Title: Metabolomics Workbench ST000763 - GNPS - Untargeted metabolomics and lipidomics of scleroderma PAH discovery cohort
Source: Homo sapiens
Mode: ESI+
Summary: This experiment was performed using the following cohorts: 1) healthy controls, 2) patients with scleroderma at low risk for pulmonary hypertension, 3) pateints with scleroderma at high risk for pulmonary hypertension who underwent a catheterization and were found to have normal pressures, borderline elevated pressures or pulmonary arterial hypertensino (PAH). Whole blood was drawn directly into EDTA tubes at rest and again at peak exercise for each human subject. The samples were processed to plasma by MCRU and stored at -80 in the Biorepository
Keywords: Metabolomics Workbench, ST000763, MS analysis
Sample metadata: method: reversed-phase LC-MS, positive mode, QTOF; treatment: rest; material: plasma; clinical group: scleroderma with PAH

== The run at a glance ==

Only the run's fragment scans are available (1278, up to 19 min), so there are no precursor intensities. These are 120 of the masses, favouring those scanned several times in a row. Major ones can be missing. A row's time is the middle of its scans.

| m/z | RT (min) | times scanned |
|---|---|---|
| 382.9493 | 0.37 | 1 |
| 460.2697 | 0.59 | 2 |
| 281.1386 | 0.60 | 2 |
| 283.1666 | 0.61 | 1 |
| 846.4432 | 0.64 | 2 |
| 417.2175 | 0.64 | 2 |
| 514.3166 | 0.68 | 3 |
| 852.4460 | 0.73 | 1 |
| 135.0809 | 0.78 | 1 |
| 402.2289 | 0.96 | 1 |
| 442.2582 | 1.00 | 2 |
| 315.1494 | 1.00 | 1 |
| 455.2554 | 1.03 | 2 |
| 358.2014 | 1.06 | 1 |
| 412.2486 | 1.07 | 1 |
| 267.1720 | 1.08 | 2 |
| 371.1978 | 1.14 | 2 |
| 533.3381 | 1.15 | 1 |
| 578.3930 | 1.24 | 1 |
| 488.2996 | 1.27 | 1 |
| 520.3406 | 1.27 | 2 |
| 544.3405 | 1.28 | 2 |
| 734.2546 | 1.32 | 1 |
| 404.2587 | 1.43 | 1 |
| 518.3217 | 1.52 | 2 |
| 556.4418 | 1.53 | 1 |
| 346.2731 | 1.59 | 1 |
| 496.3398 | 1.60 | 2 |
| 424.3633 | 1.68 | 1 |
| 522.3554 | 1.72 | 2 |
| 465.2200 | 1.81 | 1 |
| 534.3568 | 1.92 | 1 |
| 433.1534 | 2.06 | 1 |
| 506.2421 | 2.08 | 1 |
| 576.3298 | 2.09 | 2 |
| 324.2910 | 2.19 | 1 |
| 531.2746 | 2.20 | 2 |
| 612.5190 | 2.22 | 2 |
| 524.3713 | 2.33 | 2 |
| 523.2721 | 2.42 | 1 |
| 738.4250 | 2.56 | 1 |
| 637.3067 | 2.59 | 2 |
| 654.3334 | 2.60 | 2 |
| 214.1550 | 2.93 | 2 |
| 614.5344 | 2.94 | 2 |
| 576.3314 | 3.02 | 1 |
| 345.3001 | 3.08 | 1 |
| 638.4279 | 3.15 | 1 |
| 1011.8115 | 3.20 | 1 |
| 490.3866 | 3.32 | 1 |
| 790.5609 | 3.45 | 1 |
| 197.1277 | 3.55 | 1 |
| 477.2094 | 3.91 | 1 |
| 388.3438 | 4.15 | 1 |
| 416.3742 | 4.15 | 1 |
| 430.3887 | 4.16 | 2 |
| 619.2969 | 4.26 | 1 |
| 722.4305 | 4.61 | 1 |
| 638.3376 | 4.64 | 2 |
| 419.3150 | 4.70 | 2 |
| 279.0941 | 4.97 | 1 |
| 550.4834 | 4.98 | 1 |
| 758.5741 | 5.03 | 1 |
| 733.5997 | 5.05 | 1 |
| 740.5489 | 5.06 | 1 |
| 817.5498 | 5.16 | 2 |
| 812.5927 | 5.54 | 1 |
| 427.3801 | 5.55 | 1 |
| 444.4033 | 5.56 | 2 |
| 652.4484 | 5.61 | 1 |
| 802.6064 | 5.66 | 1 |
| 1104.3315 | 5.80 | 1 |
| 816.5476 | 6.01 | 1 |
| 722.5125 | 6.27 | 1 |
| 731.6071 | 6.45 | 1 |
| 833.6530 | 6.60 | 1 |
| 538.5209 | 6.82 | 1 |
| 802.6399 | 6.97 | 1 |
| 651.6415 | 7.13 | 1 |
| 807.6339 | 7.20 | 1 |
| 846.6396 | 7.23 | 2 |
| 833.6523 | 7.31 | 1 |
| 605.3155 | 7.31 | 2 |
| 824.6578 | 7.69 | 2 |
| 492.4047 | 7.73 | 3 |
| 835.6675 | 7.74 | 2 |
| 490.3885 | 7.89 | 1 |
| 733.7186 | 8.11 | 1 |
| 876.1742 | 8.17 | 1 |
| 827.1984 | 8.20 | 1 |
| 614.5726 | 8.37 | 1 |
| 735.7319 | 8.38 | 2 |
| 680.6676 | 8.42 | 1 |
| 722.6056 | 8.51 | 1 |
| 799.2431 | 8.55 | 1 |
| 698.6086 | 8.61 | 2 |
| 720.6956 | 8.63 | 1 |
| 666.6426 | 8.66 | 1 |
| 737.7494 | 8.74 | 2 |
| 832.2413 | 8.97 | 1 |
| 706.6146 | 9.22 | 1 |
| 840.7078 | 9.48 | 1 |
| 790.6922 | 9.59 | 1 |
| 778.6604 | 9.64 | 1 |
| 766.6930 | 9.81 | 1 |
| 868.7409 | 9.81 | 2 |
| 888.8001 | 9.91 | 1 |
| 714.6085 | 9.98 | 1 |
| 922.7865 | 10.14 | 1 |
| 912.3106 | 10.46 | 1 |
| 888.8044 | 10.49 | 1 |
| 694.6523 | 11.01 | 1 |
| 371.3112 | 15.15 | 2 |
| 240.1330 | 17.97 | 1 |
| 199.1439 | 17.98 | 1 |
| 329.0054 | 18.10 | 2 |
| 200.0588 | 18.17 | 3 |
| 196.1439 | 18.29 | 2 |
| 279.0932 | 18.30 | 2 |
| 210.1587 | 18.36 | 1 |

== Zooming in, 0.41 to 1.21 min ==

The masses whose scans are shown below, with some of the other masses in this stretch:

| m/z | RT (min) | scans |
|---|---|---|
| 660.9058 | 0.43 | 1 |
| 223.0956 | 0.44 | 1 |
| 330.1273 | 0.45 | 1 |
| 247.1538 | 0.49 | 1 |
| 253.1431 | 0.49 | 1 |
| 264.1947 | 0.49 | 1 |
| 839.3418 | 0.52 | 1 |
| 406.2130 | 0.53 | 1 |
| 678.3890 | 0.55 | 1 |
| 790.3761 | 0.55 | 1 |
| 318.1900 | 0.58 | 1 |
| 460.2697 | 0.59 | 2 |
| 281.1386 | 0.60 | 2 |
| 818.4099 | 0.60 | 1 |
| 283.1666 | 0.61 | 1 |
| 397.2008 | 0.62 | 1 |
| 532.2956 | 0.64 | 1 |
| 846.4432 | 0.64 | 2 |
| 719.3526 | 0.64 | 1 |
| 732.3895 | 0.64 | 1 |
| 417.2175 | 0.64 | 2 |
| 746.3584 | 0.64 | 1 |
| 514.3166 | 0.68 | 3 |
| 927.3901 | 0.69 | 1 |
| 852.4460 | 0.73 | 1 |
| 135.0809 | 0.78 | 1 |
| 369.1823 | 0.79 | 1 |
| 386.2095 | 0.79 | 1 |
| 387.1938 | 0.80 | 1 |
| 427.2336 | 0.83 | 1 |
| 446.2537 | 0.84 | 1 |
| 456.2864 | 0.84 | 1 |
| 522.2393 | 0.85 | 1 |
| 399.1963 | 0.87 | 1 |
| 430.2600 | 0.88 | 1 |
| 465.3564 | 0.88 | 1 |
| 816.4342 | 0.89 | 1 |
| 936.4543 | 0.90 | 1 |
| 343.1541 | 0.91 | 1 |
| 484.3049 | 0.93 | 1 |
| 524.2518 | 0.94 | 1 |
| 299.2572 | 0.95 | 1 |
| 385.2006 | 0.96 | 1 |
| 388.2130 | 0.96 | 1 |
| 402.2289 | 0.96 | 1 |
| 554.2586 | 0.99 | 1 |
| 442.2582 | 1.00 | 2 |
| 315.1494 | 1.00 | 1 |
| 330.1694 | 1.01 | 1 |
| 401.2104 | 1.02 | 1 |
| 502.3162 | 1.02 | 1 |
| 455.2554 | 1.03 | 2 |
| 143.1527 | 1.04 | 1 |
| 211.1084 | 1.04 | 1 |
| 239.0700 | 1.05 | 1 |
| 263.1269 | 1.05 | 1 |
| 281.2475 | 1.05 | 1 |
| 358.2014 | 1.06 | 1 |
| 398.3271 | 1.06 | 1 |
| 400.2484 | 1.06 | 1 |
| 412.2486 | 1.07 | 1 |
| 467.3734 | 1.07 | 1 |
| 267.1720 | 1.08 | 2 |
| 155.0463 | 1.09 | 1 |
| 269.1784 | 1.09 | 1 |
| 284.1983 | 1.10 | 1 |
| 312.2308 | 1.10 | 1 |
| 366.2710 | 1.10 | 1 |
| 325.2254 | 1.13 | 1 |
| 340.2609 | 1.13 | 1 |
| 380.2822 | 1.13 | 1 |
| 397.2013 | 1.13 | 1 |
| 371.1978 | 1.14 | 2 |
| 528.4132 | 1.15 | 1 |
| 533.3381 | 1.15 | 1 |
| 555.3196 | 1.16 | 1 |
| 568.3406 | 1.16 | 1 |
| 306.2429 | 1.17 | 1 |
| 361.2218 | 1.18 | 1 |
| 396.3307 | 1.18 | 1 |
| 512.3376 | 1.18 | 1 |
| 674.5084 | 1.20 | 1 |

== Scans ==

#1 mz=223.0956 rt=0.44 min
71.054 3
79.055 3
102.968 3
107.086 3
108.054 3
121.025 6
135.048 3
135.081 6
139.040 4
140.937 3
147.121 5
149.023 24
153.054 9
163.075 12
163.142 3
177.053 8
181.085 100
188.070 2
Ion formula C12H15O4+; adduct and structure open. Estimated probability 1.00.
Peak formulas, by exact mass: m/z 181.085 C10H13O3+ (C2H2O lost); m/z 163.075 C10H11O2+ (C2H4O2 lost); m/z 153.054 C8H9O3+ (C4H6O lost); m/z 149.023 C8H5O3+ (C4H10O lost); m/z 139.040 C7H7O3+ (C5H8O lost); m/z 135.081 C9H11O+ (C3H4O3 lost)

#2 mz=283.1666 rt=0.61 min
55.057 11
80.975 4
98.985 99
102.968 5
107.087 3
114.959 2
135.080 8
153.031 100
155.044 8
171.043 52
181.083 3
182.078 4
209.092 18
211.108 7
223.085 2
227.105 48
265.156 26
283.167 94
Likely formula C12H27O5P ([M+H]+, ion C12H28O5P+). Estimated probability 0.94. Likely class: Organic phosphoric acids and derivatives.
Structure candidates for C12H27O5P [M+H]+, most likely first: dibutyl 3-hydroxybutyl phosphate, CCCCOP(=O)(OCCCC)OCCC(C)O, p=0.07; CCCCOP(=O)(OCCCC)OCC(O)CC (in silico), p=0.04; other, p=0.89
Peak formulas, by exact mass: m/z 283.167 precursor; m/z 265.156 C12H26O4P+ (H2O lost); m/z 227.105 C8H20O5P+ (C4H8 lost); m/z 171.043 C4H12O5P+; m/z 153.031 C4H10O4P+; m/z 135.080 C9H11O+; m/z 98.985 H4O4P+

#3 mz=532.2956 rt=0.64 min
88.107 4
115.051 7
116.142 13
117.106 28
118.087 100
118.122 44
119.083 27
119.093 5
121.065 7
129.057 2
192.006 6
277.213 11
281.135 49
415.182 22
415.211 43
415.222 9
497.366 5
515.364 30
Small ions: 118.122 C6H16NO+, 118.087 C5H12NO2+, 116.142 C7H18N+.

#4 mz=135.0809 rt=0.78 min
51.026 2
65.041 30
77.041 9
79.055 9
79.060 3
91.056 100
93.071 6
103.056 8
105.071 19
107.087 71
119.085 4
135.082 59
Ion formula probably C9H11O+. This scan alone may not settle the call.

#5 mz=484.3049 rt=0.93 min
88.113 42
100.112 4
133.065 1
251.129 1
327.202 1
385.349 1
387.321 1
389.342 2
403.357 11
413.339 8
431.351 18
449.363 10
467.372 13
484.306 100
Small ions: 100.112 C6H14N+, 88.113 C5H14N+.

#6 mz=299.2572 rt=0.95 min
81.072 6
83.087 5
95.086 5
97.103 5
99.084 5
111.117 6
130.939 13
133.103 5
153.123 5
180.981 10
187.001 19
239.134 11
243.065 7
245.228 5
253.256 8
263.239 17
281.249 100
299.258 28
Ion formula C18H35O3+; adduct and structure open. This scan alone may not settle the call. Estimated probability 0.98.
Structure candidates for C18H34O3 [M+H]+, most likely first: FA 18:1+1O, CCCCCCCCC1OC1CCCCCCCC(=O)O, p=0.25; 10-Oxooctadecanoic acid, CCCCCCCCC(=O)CCCCCCCCC(=O)O, p=0.16; 4-Oxooctadecanoic acid, CCCCCCCCCCCCCCC(=O)CCC(=O)O, p=0.03; other, p=0.56
Peak formulas, by exact mass: m/z 299.258 precursor; m/z 281.249 C18H33O2+ (H2O lost); m/z 263.239 C18H31O+ (2 H2O lost); m/z 245.228 C18H29+ (3 H2O lost); m/z 111.117 C8H15+; m/z 95.086 C7H11+

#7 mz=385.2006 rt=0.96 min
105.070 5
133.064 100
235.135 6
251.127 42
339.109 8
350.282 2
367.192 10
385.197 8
Ion formula C23H29O5+; adduct and structure open. Estimated probability 0.99.
Peak formulas, by exact mass: m/z 367.192 C23H27O4+ (H2O lost); m/z 251.127 C14H19O4+; m/z 235.135 C14H19O3+; m/z 133.064 C9H9O+; m/z 105.070 C8H9+

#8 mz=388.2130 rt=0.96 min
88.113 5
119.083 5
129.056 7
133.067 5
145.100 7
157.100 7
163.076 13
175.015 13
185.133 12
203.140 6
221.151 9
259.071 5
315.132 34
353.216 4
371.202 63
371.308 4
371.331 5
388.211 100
Ion formula probably C22H30NO5+. This spectrum alone may not be enough to confirm it.

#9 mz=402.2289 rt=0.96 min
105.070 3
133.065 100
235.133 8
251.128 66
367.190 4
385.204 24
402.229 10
Ion formula probably C23H32NO5+. Estimated probability 0.67.
Peak formulas, by exact mass: m/z 402.229 precursor; m/z 385.204 C23H29O5+ (NH3 lost); m/z 367.190 C23H27O4+ (H2O + NH3 lost); m/z 251.128 C14H19O4+; m/z 235.133 C14H19O3+; m/z 133.065 C9H9O+

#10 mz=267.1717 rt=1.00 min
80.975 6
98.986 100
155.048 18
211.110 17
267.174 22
Ion formula C12H28O4P+; adduct and structure open. May be an in-source fragment. Some main peaks are unassigned, so the spectrum may be mixed.

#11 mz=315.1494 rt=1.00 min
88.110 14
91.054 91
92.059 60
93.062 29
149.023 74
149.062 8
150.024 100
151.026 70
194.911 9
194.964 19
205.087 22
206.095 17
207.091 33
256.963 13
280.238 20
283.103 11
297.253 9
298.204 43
Ion formula probably C19H21O4+. The selected precursor is its M+2 isotope peak.

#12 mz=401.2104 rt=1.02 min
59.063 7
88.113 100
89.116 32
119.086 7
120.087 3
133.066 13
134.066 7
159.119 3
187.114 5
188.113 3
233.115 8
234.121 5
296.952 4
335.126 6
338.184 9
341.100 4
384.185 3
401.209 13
Small ions: 119.086 C9H11+, 88.113 C5H14N+.

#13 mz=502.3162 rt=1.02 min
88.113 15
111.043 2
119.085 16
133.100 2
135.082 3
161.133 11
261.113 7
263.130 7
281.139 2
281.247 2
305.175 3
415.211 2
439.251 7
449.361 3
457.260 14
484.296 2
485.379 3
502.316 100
Mass differences fit C2H7N to 457.260. Candidate ion formulas, none certain: C29H44NO6+, score 0.55. If C29H44NO6+: assigned ions: 457.260 C27H37O6+, 439.251 C27H35O5+, 415.211 C24H31O6+, 305.175 C18H25O4+, 281.247 C18H33O2+, 281.139 C15H21O5+, 263.130 C15H19O4+, 261.113 C15H17O4+, 161.133 C12H17+, 135.082 C9H11O+, 133.100 C10H13+, 119.085 C9H11+.

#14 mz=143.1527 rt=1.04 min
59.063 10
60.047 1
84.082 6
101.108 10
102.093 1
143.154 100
Likely formula C8H18N2 ([M+H]+, ion C8H19N2+).

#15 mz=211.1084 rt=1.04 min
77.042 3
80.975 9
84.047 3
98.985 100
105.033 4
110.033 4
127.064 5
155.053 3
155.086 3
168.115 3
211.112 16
Likely formula C8H19O4P ([M+H]+, ion C8H20O4P+). Estimated probability 0.90. Likely class: Organic phosphoric acids and derivatives. This scan alone may not settle the call.
Structure candidates for C8H19O4P [M+H]+, most likely first: Di-n-butyl phosphate, CCCCOP(=O)(O)OCCCC, p=0.12; other, p=0.88
Peak formulas, by exact mass: m/z 211.112 precursor; m/z 98.985 H4O4P+

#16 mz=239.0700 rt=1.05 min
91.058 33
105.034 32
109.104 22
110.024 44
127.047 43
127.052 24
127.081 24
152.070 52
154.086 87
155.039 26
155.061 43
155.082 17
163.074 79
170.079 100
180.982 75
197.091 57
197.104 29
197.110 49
Unassigned.

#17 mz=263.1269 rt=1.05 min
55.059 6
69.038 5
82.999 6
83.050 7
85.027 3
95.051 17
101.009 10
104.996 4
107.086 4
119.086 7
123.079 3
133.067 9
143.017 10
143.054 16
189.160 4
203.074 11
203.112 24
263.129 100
Ion formula C15H19O4+; adduct and structure open. This scan alone may not settle the call.

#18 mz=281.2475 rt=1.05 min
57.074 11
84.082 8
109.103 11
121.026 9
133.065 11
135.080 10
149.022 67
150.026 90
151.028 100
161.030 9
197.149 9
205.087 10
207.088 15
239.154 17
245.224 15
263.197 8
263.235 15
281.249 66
Ion formula probably C18H33O2+. This scan alone may not settle the call. Some main peaks are unassigned, so the spectrum may be mixed.

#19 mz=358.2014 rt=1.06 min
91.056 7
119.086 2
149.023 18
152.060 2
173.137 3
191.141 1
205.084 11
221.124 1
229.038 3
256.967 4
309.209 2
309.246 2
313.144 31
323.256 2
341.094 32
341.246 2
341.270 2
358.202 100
Mass differences fit C2H7N to 313.144. Small ions: 119.086 C9H11+.

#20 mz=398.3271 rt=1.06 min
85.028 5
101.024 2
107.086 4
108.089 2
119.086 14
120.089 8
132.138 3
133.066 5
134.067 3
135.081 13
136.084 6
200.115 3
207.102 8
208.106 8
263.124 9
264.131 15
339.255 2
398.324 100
Ion formula probably C23H44NO4+.

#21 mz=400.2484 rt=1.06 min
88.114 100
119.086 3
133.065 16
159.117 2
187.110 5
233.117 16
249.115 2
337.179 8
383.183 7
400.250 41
Ion formula probably C22H35NNaO4+. This ion alone may not settle the call. Some main peaks are unassigned, so the spectrum may be mixed.

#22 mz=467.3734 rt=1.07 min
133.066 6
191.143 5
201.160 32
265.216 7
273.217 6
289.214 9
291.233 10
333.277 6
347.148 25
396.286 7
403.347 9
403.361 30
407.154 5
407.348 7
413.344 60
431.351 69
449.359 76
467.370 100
Ion formula probably C28H51O5+.

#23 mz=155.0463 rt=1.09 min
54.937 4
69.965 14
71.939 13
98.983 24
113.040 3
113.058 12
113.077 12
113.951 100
Likely inorganic or metal-containing ion. Estimated probability 0.80.

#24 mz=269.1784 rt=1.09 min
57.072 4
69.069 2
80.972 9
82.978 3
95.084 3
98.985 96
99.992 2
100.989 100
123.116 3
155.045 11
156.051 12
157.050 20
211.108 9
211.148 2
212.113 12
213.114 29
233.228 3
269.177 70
Ion formula probably C12H28O4P+. The selected precursor is its M+2 isotope peak.

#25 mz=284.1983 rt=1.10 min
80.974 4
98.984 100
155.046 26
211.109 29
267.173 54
C12H27O4P, seen as [M+NH4]+; assigned to Tributyl phosphate, CCCCOP(=O)(OCCCC)OCCCC. Estimated probability 0.96. Likely class: Organic phosphoric acids and derivatives.
Structure candidates for C12H27O4P [M+NH4]+, most likely first: Tributyl phosphate, CCCCOP(=O)(OCCCC)OCCCC, p=0.96; other, p=0.04
Peak formulas, by exact mass: m/z 267.173 C12H28O4P+ (NH3 lost); m/z 211.109 C8H20O4P+ from *OP(=O)(OCCCC)OCCCC; m/z 155.046 C4H12O4P+; m/z 98.984 H4O4P+; m/z 80.974 H2O3P+

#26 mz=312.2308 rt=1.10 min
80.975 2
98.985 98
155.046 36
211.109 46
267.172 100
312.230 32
Likely formula C14H31O4P ([M+NH4]+, ion C14H35NO4P+). Estimated probability 0.71. Likely class: Organic phosphoric acids and derivatives.
Structure candidates for C14H31O4P [M+NH4]+, most likely first: dibutyl hexyl phosphate, CCCCCCOP(=O)(OCCCC)OCCCC, p=0.11; butyl ethyl octyl phosphate, CCCCCCCCOP(=O)(OCC)OCCCC, p=0.04; other, p=0.85
Peak formulas, by exact mass: m/z 312.230 precursor; m/z 267.172 C12H28O4P+ (C2H7N lost); m/z 211.109 C8H20O4P+; m/z 155.046 C4H12O4P+; m/z 98.985 H4O4P+

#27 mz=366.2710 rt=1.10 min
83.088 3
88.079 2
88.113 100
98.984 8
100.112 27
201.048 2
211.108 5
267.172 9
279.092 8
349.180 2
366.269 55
Small ions: 100.112 C6H14N+, 88.113 C5H14N+.

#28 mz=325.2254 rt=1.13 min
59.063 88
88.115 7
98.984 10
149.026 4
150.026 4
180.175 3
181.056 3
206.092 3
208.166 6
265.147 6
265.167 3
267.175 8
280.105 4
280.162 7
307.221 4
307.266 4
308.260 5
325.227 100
Ion formula C14H34N2O4P+; adduct and structure open. This ion alone may not settle the call.

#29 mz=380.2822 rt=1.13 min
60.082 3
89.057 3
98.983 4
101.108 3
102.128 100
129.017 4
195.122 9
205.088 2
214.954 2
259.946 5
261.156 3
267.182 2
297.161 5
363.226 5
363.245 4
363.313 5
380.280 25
Ion formula probably C22H38NO4+. This scan alone may not settle the call. Estimated probability 0.74.
Structure candidates for C22H38NO4 [M]+, most likely first: CCC(C)(C)C(O)(C(=O)OCC[N+](CC)(CC)CC)c1ccc(OC)cc1, p=0.11; other, p=0.89
Peak formulas, by exact mass: m/z 380.280 precursor; m/z 102.128 C6H16N+

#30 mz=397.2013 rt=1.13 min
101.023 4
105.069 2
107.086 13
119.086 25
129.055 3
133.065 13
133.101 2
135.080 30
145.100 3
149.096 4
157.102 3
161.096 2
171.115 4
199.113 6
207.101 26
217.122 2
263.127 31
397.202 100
Ion formula probably C24H29O5+. Estimated probability 0.58.
Structure candidates for C24H30O6 [M+H-H2O]+, most likely first: Dimethyldibenzylidene sorbitol, Cc1ccc(C2OC3COC(c4ccc(C)c(C)c4)OC3C(C(O)CO)O2)cc1C, p=0.10; Cc1cc(C)cc(C2OC3COC(c4cc(C)cc(C)c4)OC3C(C(O)CO)O2)c1, p=0.03; other, p=0.87
Peak formulas, by exact mass: m/z 397.202 precursor; m/z 263.127 C15H19O4+; m/z 217.122 C14H17O2+; m/z 207.101 C12H15O3+; m/z 199.113 C14H15O+; m/z 161.096 C11H13O+; m/z 157.102 C12H13+; m/z 149.096 C10H13O+; m/z 135.080 C9H11O+; m/z 133.101 C10H13+; m/z 133.065 C9H9O+; m/z 129.055 C6H9O3+; m/z 119.086 C9H11+; m/z 107.086 C8H11+; m/z 105.069 C8H9+; m/z 101.023 C4H5O3+

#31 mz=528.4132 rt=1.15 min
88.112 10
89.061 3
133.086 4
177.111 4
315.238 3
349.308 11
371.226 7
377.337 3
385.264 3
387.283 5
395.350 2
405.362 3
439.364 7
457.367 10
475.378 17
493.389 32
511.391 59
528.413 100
Ion formula probably C26H58NO9+. This scan alone may not settle the call.

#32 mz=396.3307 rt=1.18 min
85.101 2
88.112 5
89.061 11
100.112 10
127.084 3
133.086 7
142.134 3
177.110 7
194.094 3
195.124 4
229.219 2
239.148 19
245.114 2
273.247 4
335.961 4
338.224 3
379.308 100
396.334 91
[M+NH4]+ of C20H42O6; a weak lead is 2-[2-[2-[2-(2-decoxyethoxy)ethoxy]ethoxy]ethoxy]ethanol, CCCCCCCCCCOCCOCCOCCOCCOCCO or something close to it. Estimated probability 0.53. Likely class: Organooxygen compounds.
Peak formulas, by exact mass: m/z 396.334 precursor; m/z 379.308 C20H43O6+ (NH3 lost); m/z 239.148 C10H23O6+; m/z 195.124 C8H19O5+; m/z 133.086 C6H13O3+; m/z 89.061 C4H9O2+

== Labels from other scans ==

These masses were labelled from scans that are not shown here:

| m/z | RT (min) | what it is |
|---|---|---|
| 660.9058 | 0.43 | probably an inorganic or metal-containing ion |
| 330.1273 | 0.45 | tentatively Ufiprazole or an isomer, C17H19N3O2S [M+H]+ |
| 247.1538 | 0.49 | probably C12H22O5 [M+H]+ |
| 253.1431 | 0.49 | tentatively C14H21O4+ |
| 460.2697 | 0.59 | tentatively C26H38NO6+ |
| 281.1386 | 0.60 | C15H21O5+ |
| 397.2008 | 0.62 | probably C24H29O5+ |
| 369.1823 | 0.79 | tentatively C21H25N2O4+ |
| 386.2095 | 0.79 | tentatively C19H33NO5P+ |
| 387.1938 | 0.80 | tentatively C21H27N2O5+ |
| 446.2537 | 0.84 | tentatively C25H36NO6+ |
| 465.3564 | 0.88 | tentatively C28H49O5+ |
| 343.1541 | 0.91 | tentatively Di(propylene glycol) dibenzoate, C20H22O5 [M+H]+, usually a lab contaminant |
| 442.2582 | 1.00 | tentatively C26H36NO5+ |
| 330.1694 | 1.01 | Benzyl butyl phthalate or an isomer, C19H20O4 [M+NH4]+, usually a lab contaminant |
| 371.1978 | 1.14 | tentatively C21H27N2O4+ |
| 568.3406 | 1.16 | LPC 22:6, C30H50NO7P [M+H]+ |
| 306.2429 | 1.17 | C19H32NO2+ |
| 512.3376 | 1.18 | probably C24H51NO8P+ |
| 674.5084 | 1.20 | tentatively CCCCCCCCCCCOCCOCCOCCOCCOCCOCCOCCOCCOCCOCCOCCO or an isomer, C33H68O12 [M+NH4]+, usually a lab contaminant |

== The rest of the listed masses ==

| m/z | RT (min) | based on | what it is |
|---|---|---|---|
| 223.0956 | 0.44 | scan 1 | C12H15O4+ |
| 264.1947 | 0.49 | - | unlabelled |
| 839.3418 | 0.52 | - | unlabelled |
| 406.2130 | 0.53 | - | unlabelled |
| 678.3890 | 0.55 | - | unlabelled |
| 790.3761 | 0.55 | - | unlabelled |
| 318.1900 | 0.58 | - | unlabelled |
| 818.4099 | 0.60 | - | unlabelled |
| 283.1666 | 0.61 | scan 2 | probably C12H27O5P [M+H]+ |
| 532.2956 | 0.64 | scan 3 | unlabelled |
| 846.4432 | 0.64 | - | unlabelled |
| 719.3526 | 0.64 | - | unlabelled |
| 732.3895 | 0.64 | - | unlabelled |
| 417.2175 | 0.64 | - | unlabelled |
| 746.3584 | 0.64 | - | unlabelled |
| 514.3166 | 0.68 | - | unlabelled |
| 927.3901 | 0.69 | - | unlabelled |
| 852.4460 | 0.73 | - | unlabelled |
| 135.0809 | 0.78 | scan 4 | tentatively C9H11O+ |
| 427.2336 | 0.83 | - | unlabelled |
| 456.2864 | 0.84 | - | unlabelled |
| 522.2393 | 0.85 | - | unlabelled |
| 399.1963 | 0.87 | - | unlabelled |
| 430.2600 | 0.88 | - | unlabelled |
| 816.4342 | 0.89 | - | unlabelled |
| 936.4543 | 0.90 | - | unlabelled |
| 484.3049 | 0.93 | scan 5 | unlabelled |
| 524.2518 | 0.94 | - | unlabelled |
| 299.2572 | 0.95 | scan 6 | probably C18H35O3+ |
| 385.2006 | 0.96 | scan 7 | C23H29O5+ |
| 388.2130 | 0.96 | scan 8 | tentatively C22H30NO5+ |
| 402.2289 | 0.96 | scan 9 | tentatively C23H32NO5+ |
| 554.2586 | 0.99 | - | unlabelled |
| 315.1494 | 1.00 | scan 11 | perhaps an isotope peak of C19H21O4+ |
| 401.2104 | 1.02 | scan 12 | unlabelled |
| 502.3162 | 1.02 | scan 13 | unlabelled |
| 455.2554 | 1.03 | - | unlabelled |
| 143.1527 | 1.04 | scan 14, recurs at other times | probably C8H18N2 [M+H]+ (perhaps background, or a peak's tail) |
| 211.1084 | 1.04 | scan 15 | probably C8H19O4P [M+H]+ |
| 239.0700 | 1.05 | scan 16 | unlabelled |
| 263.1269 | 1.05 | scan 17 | probably C15H19O4+ |
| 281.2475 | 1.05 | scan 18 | tentatively C18H33O2+ (the spectrum may be mixed) |
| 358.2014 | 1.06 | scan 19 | unlabelled |
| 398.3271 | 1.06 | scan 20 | tentatively C23H44NO4+ |
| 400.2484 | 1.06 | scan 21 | tentatively C22H35NNaO4+ (the spectrum may be mixed) |
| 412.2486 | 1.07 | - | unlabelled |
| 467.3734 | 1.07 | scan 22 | tentatively C28H51O5+ |
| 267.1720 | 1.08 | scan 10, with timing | probably [M+H]+ of the molecule that gives 284.1983 (Tributyl phosphate), usually a lab contaminant |
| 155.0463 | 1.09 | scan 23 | probably an inorganic or metal-containing ion |
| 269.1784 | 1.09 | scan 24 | perhaps an isotope peak of C12H28O4P+ |
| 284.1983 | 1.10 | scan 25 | Tributyl phosphate, C12H27O4P [M+NH4]+, usually a lab contaminant |
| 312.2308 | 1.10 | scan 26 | probably C14H31O4P [M+NH4]+ |
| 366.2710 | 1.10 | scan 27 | unlabelled |
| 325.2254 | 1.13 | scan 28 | probably C14H34N2O4P+ |
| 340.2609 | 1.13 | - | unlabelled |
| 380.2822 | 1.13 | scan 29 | tentatively C22H38NO4+ |
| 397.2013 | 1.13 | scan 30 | tentatively C24H29O5+ |
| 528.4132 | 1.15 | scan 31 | tentatively C26H58NO9+ |
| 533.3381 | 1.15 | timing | probably [2M+H]+ of the molecule that gives 284.1983 (Tributyl phosphate), usually a lab contaminant |
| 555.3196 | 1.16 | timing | probably [2M+Na]+ of the molecule that gives 284.1983 (Tributyl phosphate), usually a lab contaminant |
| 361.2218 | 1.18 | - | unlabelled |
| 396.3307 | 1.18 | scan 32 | tentatively 2-[2-[2-[2-(2-decoxyethoxy)ethoxy]ethoxy]ethoxy]ethanol or an isomer, C20H42O6 [M+NH4]+, usually a lab contaminant |

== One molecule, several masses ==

- At 1.10 min, 4 masses probably come from one molecule, Tributyl phosphate (C12H27O4P), usually a lab contaminant: 284.1983 [M+NH4]+, 267.1720 [M+H]+, 533.3381 [2M+H]+ and 555.3196 [2M+Na]+.